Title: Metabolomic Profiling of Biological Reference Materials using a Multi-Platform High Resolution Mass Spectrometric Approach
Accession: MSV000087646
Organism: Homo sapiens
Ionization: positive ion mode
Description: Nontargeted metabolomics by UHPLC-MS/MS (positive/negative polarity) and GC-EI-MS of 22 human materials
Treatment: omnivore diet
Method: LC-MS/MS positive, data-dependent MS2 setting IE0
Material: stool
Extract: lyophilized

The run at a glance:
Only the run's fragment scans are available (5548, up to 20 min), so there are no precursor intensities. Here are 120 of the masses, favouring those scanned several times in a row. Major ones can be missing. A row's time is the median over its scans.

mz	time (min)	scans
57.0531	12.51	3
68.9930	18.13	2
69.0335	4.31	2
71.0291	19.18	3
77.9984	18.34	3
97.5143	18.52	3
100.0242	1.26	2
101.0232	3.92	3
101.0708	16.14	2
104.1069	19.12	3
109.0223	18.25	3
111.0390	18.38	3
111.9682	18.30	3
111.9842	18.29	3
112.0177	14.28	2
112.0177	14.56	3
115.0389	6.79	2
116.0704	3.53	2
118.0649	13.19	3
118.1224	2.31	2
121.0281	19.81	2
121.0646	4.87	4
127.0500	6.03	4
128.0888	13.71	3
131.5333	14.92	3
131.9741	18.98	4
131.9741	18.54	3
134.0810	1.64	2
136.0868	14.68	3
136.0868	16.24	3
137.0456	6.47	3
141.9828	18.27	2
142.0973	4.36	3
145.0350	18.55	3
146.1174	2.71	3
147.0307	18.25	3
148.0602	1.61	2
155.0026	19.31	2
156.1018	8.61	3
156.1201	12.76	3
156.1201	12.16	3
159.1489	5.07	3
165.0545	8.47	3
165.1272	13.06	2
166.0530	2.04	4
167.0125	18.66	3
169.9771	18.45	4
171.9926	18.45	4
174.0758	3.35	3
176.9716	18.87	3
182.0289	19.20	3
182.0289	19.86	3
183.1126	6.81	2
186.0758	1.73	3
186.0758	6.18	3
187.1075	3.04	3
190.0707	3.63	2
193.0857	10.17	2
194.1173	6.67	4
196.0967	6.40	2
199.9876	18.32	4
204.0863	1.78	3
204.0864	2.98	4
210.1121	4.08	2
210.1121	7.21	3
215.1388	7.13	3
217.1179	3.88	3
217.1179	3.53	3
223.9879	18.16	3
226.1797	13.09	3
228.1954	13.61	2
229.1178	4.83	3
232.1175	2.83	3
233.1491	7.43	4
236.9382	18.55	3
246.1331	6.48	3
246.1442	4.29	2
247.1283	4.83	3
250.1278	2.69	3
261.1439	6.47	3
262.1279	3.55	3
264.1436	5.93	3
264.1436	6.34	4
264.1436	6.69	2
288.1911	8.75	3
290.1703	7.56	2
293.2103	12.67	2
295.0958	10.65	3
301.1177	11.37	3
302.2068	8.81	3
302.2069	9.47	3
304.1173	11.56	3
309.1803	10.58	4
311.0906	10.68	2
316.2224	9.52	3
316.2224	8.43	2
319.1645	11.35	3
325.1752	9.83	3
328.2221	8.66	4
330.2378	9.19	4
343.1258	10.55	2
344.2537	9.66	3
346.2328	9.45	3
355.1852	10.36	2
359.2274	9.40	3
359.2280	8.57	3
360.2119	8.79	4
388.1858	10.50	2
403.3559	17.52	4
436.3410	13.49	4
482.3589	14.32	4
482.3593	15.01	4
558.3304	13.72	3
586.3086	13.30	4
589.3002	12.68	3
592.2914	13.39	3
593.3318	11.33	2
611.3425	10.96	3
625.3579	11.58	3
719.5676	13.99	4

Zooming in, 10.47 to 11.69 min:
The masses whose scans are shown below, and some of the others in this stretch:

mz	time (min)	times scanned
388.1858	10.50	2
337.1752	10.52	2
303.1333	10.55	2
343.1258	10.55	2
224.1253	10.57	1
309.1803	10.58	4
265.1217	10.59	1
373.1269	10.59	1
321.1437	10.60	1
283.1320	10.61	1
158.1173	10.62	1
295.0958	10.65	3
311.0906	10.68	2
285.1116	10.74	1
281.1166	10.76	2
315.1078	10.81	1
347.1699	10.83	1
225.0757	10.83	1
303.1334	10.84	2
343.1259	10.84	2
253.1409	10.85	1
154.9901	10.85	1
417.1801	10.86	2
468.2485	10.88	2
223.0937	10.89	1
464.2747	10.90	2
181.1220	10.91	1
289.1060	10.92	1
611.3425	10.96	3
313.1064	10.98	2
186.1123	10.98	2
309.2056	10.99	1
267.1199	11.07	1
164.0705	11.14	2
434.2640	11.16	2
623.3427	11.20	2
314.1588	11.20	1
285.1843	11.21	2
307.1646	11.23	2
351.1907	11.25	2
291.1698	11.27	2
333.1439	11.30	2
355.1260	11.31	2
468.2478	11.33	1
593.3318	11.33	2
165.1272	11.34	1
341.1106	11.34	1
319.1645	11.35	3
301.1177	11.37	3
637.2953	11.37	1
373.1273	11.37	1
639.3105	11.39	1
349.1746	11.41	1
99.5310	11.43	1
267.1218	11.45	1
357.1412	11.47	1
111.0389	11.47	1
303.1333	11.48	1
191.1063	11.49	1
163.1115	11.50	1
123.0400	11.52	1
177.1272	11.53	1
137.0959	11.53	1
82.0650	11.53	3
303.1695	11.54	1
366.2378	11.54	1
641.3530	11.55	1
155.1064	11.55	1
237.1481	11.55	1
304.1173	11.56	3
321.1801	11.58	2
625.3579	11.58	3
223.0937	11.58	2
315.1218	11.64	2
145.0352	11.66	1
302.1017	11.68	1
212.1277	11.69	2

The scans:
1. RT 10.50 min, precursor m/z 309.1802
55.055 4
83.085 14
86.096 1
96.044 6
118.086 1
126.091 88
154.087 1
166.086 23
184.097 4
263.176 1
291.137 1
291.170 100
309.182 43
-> Tentative composition C16H25N2O4+. This ion alone may not settle the call. (p = 0.77).
Peak assignments: m/z 55.055 C4H7+ | m/z 83.085 C6H11+ | m/z 96.044 C5H6NO+ | m/z 126.091 C7H12NO+ | m/z 166.086 C9H12NO2+ | m/z 184.097 C9H14NO3+ | m/z 291.170 C16H23N2O3+ (loss of H2O) | m/z 309.182 precursor

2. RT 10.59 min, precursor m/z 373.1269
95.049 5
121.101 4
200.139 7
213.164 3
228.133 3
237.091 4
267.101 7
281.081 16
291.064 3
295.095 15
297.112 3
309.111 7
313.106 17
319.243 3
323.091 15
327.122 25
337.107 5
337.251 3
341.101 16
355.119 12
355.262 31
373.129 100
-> Likely formula C20H20O7 ([M+H]+, ion C20H21O7+). (p = 0.92).
Chance of each structure for C20H20O7 [M+H]+: 0.40 C=C1C(=O)C23CC1(O)CCC2C12C=CC(=O)C(C)(C(=O)O1)C2C3C(=O)OC | 0.60 other
Peak assignments: m/z 95.049 C6H7O+ | m/z 121.101 C9H13+ | m/z 237.091 C16H13O2+ | m/z 267.101 C17H15O3+ | m/z 281.081 C17H13O4+ (loss of C3H8O3) | m/z 291.064 C18H11O4+ | m/z 295.095 C18H15O4+ (loss of C2H6O3) | m/z 297.112 C18H17O4+ (loss of C2H4O3) | m/z 313.106 C18H17O5+ (loss of C2H4O2) | m/z 323.091 C19H15O5+ | m/z 327.122 C19H19O5+ (loss of CH2O2) | m/z 337.107 C20H17O5+ (loss of 2 H2O) | m/z 341.101 C19H17O6+ (loss of CH4O) | m/z 373.129 precursor

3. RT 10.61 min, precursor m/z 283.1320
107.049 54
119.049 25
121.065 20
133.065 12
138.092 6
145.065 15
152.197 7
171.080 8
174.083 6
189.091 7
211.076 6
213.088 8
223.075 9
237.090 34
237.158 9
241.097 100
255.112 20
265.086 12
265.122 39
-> Likely formula C18H18O3 ([M+H]+, ion C18H19O3+). This scan alone may not settle the call. (p = 0.75).
Chance of each structure for C18H18O3 [M+H]+: 0.13 Cc1ccc2c3c1OC1C(=O)C=CC4(O)C(CCCC314)C2 | 0.07 7-(2H-chromen-3-yl)-3-methylocta-2,4,6-trienoic acid, CC(C=CC=C(C)C1=Cc2ccccc2OC1)=CC(=O)O | 0.03 C=CC1=C(C)C(=O)C=C2c3ccc(O)c(C)c3CCC21O | 0.77 other
Peak assignments: m/z 107.049 C7H7O+ | m/z 119.049 C8H7O+ | m/z 121.065 C8H9O+ | m/z 133.065 C9H9O+ | m/z 145.065 C10H9O+ | m/z 171.080 C12H11O+ | m/z 189.091 C12H13O2+ (loss of C6H6O) | m/z 211.076 C14H11O2+ (loss of C4H8O) | m/z 223.075 C15H11O2+ (loss of C3H8O) | m/z 237.090 C16H13O2+ (loss of C2H6O) | m/z 265.122 C18H17O2+ (loss of H2O)

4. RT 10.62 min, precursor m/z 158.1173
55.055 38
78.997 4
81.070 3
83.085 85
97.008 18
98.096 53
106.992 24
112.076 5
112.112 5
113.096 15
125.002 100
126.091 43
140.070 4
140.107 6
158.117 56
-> Composition C8H16NO2+; not identified further. (p = 1.00).
Peak assignments: m/z 55.055 C4H7+ | m/z 83.085 C6H11+ (loss of C2H5NO2) | m/z 98.096 C6H12N+ (loss of C2H4O2) | m/z 112.076 C6H10NO+ (loss of C2H6O) | m/z 112.112 C7H14N+ (loss of CH2O2) | m/z 113.096 C7H13O+ (loss of CH3NO) | m/z 126.091 C7H12NO+ (loss of CH4O) | m/z 140.107 C8H14NO+ (loss of H2O) | m/z 158.117 precursor

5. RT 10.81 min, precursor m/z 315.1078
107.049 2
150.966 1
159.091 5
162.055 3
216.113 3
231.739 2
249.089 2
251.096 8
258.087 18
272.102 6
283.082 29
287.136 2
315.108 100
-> Likely formula C15H14N4O4 ([M+H]+, ion C15H15N4O4+). (p = 0.89).
Peak assignments: m/z 107.049 C7H7O+ | m/z 159.091 C10H11N2+ | m/z 162.055 C9H8NO2+ | m/z 216.113 C12H14N3O+ (loss of C3HNO3) | m/z 258.087 C13H12N3O3+ (loss of C2H3NO) | m/z 272.102 C14H14N3O3+ (loss of HNCO) | m/z 283.082 C14H11N4O3+ (loss of CH4O) | m/z 315.108 precursor

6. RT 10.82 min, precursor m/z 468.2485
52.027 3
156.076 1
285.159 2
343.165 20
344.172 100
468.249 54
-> Tentative formulas, best first: C26H34N3O5+, score 0.66. If right, neutral C26H33N3O5, [M+H]+.

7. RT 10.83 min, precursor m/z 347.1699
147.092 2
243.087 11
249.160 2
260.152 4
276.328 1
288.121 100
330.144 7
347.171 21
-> Tentative composition C16H27O8+. This scan alone may not settle the call.

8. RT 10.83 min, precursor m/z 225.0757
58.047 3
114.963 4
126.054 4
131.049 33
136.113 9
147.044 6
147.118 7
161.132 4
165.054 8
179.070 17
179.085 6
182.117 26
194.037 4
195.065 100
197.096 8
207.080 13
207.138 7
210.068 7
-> Likely formula C11H12O5 ([M+H]+, ion C11H13O5+). (p = 0.75).
Peak assignments: m/z 131.049 C9H7O+ (loss of C2H6O4) | m/z 147.044 C9H7O2+ (loss of C2H6O3) | m/z 165.054 C9H9O3+ (loss of C2H4O2) | m/z 179.070 C10H11O3+ (loss of CH2O2) | m/z 195.065 C10H11O4+ (loss of CH2O)

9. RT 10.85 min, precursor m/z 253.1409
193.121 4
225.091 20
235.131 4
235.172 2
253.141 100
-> Likely formula C12H22O4 ([M+Na]+, ion C12H22NaO4+).

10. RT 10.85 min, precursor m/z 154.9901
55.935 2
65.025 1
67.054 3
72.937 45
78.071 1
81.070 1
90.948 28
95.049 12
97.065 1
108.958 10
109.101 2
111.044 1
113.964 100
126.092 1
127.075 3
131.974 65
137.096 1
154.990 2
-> Likely inorganic or metal-containing ion. (p = 0.80)

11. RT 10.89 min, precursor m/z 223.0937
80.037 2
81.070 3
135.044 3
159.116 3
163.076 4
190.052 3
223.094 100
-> Tentative composition C10H16NaO4+. (p = 0.71).
Chance of each structure for C10H16O4 [M+Na]+: 0.17 dimethyl (1R,2R)-cyclohexane-1,2-dicarboxylate, COC(=O)C1CCCCC1C(=O)OC | 0.07 [(1R,2R)-2-acetyloxycyclohexyl] acetate, CC(=O)OC1CCCCC1OC(C)=O | 0.76 other
Peak assignments: m/z 81.070 C6H9+ | m/z 135.044 C8H7O2+ | m/z 163.076 C10H11O2+ | m/z 223.094 precursor

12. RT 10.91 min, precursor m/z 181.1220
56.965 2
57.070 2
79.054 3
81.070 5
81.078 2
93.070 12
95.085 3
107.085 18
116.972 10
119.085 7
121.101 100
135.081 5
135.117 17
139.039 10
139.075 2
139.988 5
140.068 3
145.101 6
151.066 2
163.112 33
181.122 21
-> Likely formula C11H16O2 ([M+H]+, ion C11H17O2+). (p = 0.88).
Peak assignments: m/z 81.070 C6H9+ | m/z 93.070 C7H9+ (loss of C4H8O2) | m/z 107.085 C8H11+ (loss of C3H6O2) | m/z 119.085 C9H11+ (loss of C2H6O2) | m/z 121.101 C9H13+ (loss of C2H4O2) | m/z 135.081 C9H11O+ (loss of C2H6O) | m/z 135.117 C10H15+ (loss of CH2O2) | m/z 145.101 C11H13+ (loss of 2 H2O) | m/z 163.112 C11H15O+ (loss of H2O) | m/z 181.122 precursor

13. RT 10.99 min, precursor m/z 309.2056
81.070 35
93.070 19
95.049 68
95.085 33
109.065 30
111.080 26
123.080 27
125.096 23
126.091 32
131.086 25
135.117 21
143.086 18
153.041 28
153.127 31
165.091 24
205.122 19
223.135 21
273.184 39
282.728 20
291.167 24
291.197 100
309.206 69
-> Composition C18H29O4+; not identified further. (p = 0.95).
Chance of each structure for C18H28O4 [M+H]+: 0.15 9-L1-PhytoP (LMFA02030005), CCC1=C(C=CC(O)CCCCCCCC(=O)O)CCC1=O | 0.09 9-J1-PhytoP, CCC1C(=O)C=CC1C=CC(O)CCCCCCCC(=O)O | 0.07 9-B1-PhytoP, CCC1=C(C=CC(O)CCCCCCCC(=O)O)C(=O)CC1 | 0.69 other
Peak assignments: m/z 81.070 C6H9+ | m/z 93.070 C7H9+ | m/z 95.049 C6H7O+ | m/z 95.085 C7H11+ | m/z 109.065 C7H9O+ | m/z 111.080 C7H11O+ | m/z 123.080 C8H11O+ | m/z 125.096 C8H13O+ | m/z 131.086 C10H11+ | m/z 135.117 C10H15+ | m/z 143.086 C11H11+ | m/z 153.127 C10H17O+ | m/z 165.091 C10H13O2+ | m/z 205.122 C13H17O2+ | m/z 273.184 C18H25O2+ (loss of 2 H2O) | m/z 309.206 precursor

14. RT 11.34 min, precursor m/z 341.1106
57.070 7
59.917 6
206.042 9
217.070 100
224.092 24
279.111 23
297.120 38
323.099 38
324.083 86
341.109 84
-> Tentative composition C16H18N2NaO5+. This ion alone may not settle the call. (p = 0.83).
Peak assignments: m/z 57.070 C4H9+ | m/z 206.042 C8H9NNaO4+ | m/z 217.070 C10H12NNaO3+• | m/z 224.092 C12H13N2NaO+• | m/z 279.111 C15H16N2NaO2+ (loss of CH2O3) | m/z 297.120 C15H18N2NaO3+ (loss of CO2) | m/z 323.099 C16H16N2NaO4+ (loss of H2O) | m/z 324.083 C16H15NNaO5+ (loss of NH3) | m/z 341.109 precursor

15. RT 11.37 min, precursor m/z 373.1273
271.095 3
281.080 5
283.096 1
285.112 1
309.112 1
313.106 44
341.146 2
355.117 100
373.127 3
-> Likely formula C20H20O7 ([M+H]+, ion C20H21O7+). (p = 0.88).
Peak assignments: m/z 281.080 C17H13O4+ (loss of C3H8O3) | m/z 313.106 C18H17O5+ (loss of C2H4O2) | m/z 355.117 C20H19O6+ (loss of H2O) | m/z 373.127 precursor

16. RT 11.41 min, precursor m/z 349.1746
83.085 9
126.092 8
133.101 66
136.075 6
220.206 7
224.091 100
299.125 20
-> Tentative composition C18H25N2O5+. This scan alone may not settle the call. (p = 0.67).
Peak assignments: m/z 83.085 C6H11+ | m/z 126.092 C7H12NO+ | m/z 133.101 C10H13+ | m/z 136.075 C8H10NO+ | m/z 224.091 C11H14NO4+

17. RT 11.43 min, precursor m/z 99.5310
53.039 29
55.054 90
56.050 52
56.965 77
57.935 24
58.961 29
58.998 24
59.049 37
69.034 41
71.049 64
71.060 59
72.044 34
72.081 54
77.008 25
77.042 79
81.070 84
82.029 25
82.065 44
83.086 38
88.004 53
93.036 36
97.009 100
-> Not annotated.

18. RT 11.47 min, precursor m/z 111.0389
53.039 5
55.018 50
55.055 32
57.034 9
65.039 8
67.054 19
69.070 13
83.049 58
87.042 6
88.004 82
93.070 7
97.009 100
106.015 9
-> Unassigned.

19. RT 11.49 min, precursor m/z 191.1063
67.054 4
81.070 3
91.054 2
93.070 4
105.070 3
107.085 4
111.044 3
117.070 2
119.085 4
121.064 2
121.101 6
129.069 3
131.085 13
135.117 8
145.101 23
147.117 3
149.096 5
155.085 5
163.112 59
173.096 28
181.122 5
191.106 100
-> Composition C12H15O2+; not identified further. (p = 1.00).
Peak assignments: m/z 67.054 C5H7+ | m/z 81.070 C6H9+ | m/z 91.054 C7H7+ | m/z 93.070 C7H9+ (loss of C5H6O2) | m/z 105.070 C8H9+ (loss of C4H6O2) | m/z 107.085 C8H11+ (loss of C4H4O2) | m/z 111.044 C6H7O2+ (loss of C6H8) | m/z 117.070 C9H9+ (loss of C3H6O2) | m/z 119.085 C9H11+ (loss of C3H4O2) | m/z 121.101 C9H13+ (loss of C3H2O2) | m/z 129.069 C10H9+ (loss of C2H6O2) | m/z 131.085 C10H11+ (loss of C2H4O2) | m/z 135.117 C10H15+ (loss of C2O2) | m/z 145.101 C11H13+ (loss of CH2O2) | m/z 147.117 C11H15+ (loss of CO2) | m/z 149.096 C10H13O+ (loss of C2H2O) | m/z 155.085 C12H11+ (loss of 2 H2O) | m/z 163.112 C11H15O+ (loss of CO) | m/z 173.096 C12H13O+ (loss of H2O) | m/z 191.106 precursor

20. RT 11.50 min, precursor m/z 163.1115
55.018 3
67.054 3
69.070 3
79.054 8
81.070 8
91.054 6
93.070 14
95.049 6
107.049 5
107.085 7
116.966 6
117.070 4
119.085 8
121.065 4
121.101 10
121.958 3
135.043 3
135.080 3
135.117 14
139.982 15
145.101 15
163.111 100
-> Composition C11H15O+; not identified further. (p = 1.00).
Peak assignments: m/z 55.018 C3H3O+ | m/z 67.054 C5H7+ (loss of C6H8O) | m/z 69.070 C5H9+ (loss of C6H6O) | m/z 79.054 C6H7+ (loss of C5H8O) | m/z 81.070 C6H9+ (loss of C5H6O) | m/z 91.054 C7H7+ (loss of C4H8O) | m/z 93.070 C7H9+ (loss of C4H6O) | m/z 95.049 C6H7O+ (loss of C5H8) | m/z 107.049 C7H7O+ (loss of C4H8) | m/z 107.085 C8H11+ (loss of C3H4O) | m/z 117.070 C9H9+ (loss of C2H6O) | m/z 119.085 C9H11+ (loss of C2H4O) | m/z 121.065 C8H9O+ (loss of C3H6) | m/z 121.101 C9H13+ (loss of C2H2O) | m/z 135.080 C9H11O+ (loss of C2H4) | m/z 135.117 C10H15+ (loss of CO) | m/z 145.101 C11H13+ (loss of H2O) | m/z 163.111 precursor

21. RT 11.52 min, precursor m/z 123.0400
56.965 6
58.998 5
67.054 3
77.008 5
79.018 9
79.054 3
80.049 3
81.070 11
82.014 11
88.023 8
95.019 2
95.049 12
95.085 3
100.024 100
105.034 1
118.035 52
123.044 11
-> Probably not a sample metabolite as such: magnesium adduct ion, MgC4H7N2O+. (p = 0.92)

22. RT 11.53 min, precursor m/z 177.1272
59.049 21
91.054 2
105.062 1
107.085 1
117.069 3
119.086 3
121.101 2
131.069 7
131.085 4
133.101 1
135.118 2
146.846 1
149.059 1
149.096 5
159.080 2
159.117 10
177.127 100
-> Likely formula C12H16O ([M+H]+, ion C12H17O+). (p = 0.82).
Peak assignments: m/z 59.049 C3H7O+ | m/z 91.054 C7H7+ (loss of C5H10O) | m/z 107.085 C8H11+ (loss of C4H6O) | m/z 117.069 C9H9+ (loss of C3H8O) | m/z 119.086 C9H11+ (loss of C3H6O) | m/z 121.101 C9H13+ (loss of C3H4O) | m/z 131.085 C10H11+ (loss of C2H6O) | m/z 133.101 C10H13+ (loss of C2H4O) | m/z 135.118 C10H15+ (loss of C2H2O) | m/z 149.096 C10H13O+ (loss of C2H4) | m/z 159.117 C12H15+ (loss of H2O) | m/z 177.127 precursor

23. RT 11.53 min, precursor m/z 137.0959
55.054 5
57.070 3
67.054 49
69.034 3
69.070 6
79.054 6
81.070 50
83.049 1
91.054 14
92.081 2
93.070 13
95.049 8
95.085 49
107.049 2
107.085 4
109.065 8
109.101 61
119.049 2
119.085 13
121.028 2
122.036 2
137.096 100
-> Composition C9H13O+; not identified further. (p = 1.00).
Peak assignments: m/z 55.054 C4H7+ (loss of C5H6O) | m/z 57.070 C4H9+ (loss of C5H4O) | m/z 67.054 C5H7+ (loss of C4H6O) | m/z 69.034 C4H5O+ (loss of C5H8) | m/z 69.070 C5H9+ (loss of C4H4O) | m/z 79.054 C6H7+ (loss of C3H6O) | m/z 81.070 C6H9+ (loss of C3H4O) | m/z 91.054 C7H7+ (loss of C2H6O) | m/z 93.070 C7H9+ (loss of C2H4O) | m/z 95.049 C6H7O+ (loss of C3H6) | m/z 95.085 C7H11+ (loss of C2H2O) | m/z 107.085 C8H11+ (loss of CH2O) | m/z 109.065 C7H9O+ (loss of C2H4) | m/z 109.101 C8H13+ (loss of CO) | m/z 119.085 C9H11+ (loss of H2O) | m/z 137.096 precursor

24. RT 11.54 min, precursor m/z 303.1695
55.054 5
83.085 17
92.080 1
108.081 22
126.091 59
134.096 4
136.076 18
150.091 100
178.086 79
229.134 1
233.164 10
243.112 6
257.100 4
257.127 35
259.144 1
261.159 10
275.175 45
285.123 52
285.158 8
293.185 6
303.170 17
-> Composition C17H23N2O3+; not identified further. This scan alone may not settle the call. (p = 0.96).
Peak assignments: m/z 55.054 C4H7+ | m/z 83.085 C6H11+ | m/z 108.081 C7H10N+ | m/z 126.091 C7H12NO+ | m/z 134.096 C9H12N+ | m/z 136.076 C8H10NO+ | m/z 150.091 C9H12NO+ | m/z 178.086 C10H12NO2+ | m/z 233.164 C14H21N2O+ (loss of C3H2O2) | m/z 243.112 C14H15N2O2+ (loss of C3H8O) | m/z 257.127 C15H17N2O2+ (loss of C2H6O) | m/z 261.159 C15H21N2O2+ (loss of C2H2O) | m/z 275.175 C16H23N2O2+ (loss of CO) | m/z 285.158 C17H21N2O2+ (loss of H2O) | m/z 303.170 precursor

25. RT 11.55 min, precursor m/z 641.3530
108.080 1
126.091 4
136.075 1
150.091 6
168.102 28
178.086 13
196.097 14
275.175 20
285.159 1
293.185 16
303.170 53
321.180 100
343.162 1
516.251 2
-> Composition C34H49N4O8+; not identified further. This ion alone may not settle the call. (p = 0.93).
Peak assignments: m/z 126.091 C7H12NO+ | m/z 150.091 C9H12NO+ | m/z 168.102 C9H14NO2+ | m/z 178.086 C10H12NO2+ | m/z 196.097 C10H14NO3+ | m/z 275.175 C16H23N2O2+ | m/z 293.185 C16H25N2O3+ | m/z 303.170 C17H23N2O3+ | m/z 321.180 C17H25N2O4+

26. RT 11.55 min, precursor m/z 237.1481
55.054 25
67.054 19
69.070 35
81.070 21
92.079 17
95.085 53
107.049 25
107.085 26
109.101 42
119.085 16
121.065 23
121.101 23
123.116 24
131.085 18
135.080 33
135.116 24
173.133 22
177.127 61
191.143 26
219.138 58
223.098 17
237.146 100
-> Level 3: related to the [M+H-H2O]+ ion of 2-(6-hydroxy-6-methyloctyl)-2H-furan-5-one, CCC(C)(O)CCCCCC1C=CC(=O)O1, with +CO (+27.9949 Da). 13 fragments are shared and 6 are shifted. Ion formula C14H21O3+. Treat the relationship as a lead only.
Peak assignments: m/z 55.054 C4H7+ | m/z 67.054 C5H7+ | m/z 69.070 C5H9+ | m/z 81.070 C6H9+ | m/z 95.085 C7H11+ | m/z 107.049 C7H7O+ | m/z 107.085 C8H11+ | m/z 109.101 C8H13+ | m/z 119.085 C9H11+ | m/z 121.065 C8H9O+ | m/z 121.101 C9H13+ | m/z 123.116 C9H15+ | m/z 131.085 C10H11+ | m/z 135.080 C9H11O+ | m/z 135.116 C10H15+ | m/z 173.133 C13H17+ (loss of CH2O2 + H2O) | m/z 177.127 C12H17O+ (loss of C2H4O2) | m/z 191.143 C13H19O+ (loss of CH2O2) | m/z 219.138 C14H19O2+ (loss of H2O) | m/z 237.146 precursor

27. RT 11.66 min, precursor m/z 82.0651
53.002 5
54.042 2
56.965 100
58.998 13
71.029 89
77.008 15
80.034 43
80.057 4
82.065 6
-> Composition C5H8N+; not identified further. This ion alone may not settle the call. Some main peaks are unassigned, so the spectrum may be mixed.

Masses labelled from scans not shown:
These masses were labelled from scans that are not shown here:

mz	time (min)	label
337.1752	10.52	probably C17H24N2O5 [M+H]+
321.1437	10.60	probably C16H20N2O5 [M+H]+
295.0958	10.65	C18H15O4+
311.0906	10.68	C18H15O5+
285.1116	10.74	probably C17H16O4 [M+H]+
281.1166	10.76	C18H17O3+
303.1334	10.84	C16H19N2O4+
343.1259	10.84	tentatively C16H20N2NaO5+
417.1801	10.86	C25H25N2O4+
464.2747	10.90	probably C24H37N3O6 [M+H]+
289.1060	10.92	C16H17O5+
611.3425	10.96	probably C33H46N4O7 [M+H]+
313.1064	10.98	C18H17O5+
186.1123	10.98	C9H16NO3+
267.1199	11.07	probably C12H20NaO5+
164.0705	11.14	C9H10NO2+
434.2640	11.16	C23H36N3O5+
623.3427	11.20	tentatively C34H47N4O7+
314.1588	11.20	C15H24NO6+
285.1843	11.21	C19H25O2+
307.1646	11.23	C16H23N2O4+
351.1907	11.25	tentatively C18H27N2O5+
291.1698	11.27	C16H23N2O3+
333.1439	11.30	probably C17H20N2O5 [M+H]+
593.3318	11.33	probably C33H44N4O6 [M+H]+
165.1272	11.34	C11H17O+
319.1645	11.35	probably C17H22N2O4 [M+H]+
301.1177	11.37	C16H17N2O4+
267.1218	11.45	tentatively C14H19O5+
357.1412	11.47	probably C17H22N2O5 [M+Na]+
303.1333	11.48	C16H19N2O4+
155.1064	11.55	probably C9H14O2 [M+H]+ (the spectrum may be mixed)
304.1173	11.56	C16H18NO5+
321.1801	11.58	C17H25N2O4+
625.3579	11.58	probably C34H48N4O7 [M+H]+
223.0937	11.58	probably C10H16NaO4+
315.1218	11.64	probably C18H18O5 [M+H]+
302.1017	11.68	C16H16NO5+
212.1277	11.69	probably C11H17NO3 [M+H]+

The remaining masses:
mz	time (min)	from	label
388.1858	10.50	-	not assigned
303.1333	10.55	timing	probably [M+H-H2O]+ of the molecule that gives 321.1437 (C16H20N2O5)
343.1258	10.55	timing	probably [M+Na]+ of the molecule that gives 321.1437 (C16H20N2O5)
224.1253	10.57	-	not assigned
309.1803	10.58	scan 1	tentatively C16H25N2O4+
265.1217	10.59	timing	probably [M+H-H2O]+ of the molecule that gives 283.1320 (C18H18O3)
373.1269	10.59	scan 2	probably C20H20O7 [M+H]+
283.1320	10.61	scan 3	probably C18H18O3 [M+H]+
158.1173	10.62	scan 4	C8H16NO2+
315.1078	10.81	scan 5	probably C15H14N4O4 [M+H]+
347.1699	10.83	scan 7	tentatively C16H27O8+
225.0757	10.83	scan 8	probably C11H12O5 [M+H]+
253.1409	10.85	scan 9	probably C12H22O4 [M+Na]+
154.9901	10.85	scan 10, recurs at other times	probably an inorganic or metal-containing ion (perhaps background, or a peak's tail)
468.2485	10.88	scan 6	not assigned
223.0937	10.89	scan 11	tentatively C10H16NaO4+
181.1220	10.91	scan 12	probably C11H16O2 [M+H]+
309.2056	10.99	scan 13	C18H29O4+
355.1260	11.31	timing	probably [M+Na]+ of the molecule that gives 333.1439 (C17H20N2O5)
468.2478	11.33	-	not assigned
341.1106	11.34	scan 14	tentatively C16H18N2NaO5+
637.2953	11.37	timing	probably [M+2Na-H]+ of the molecule that gives 593.3318 (C33H44N4O6)
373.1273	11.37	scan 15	probably C20H20O7 [M+H]+
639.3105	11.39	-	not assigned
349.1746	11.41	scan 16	tentatively C18H25N2O5+
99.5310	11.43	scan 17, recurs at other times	not assigned (perhaps background, or a peak's tail)
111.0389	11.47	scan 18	not assigned
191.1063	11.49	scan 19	C12H15O2+
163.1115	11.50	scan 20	C11H15O+
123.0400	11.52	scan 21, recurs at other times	probably a magnesium adduct ion (perhaps background, or a peak's tail)
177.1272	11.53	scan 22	probably C12H16O [M+H]+
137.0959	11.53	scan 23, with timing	probably [M+H-H2O]+ of the molecule that gives 155.1064 (C9H14O2)
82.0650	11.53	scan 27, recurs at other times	probably C5H8N+ (the spectrum may be mixed) (perhaps background, or a peak's tail)
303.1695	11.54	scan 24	probably C17H23N2O3+
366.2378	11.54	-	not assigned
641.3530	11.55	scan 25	probably C34H49N4O8+
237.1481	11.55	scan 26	C14H21O3+
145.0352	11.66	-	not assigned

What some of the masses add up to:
- At 10.60 min, 3 masses probably come from one molecule, C16H20N2O5: 321.1437 [M+H]+, 343.1258 [M+Na]+ and 303.1333 [M+H-H2O]+.
- At 10.61 min, 2 masses probably come from one molecule, C18H18O3: 283.1320 [M+H]+ and 265.1217 [M+H-H2O]+.
- At 11.30 min, 2 masses probably come from one molecule, C17H20N2O5: 333.1439 [M+H]+ and 355.1260 [M+Na]+.
- At 11.33 min, 2 masses probably come from one molecule, C33H44N4O6: 593.3318 [M+H]+ and 637.2953 [M+2Na-H]+.
- At 11.55 min, 2 masses probably come from one molecule, C9H14O2: 155.1064 [M+H]+ and 137.0959 [M+H-H2O]+.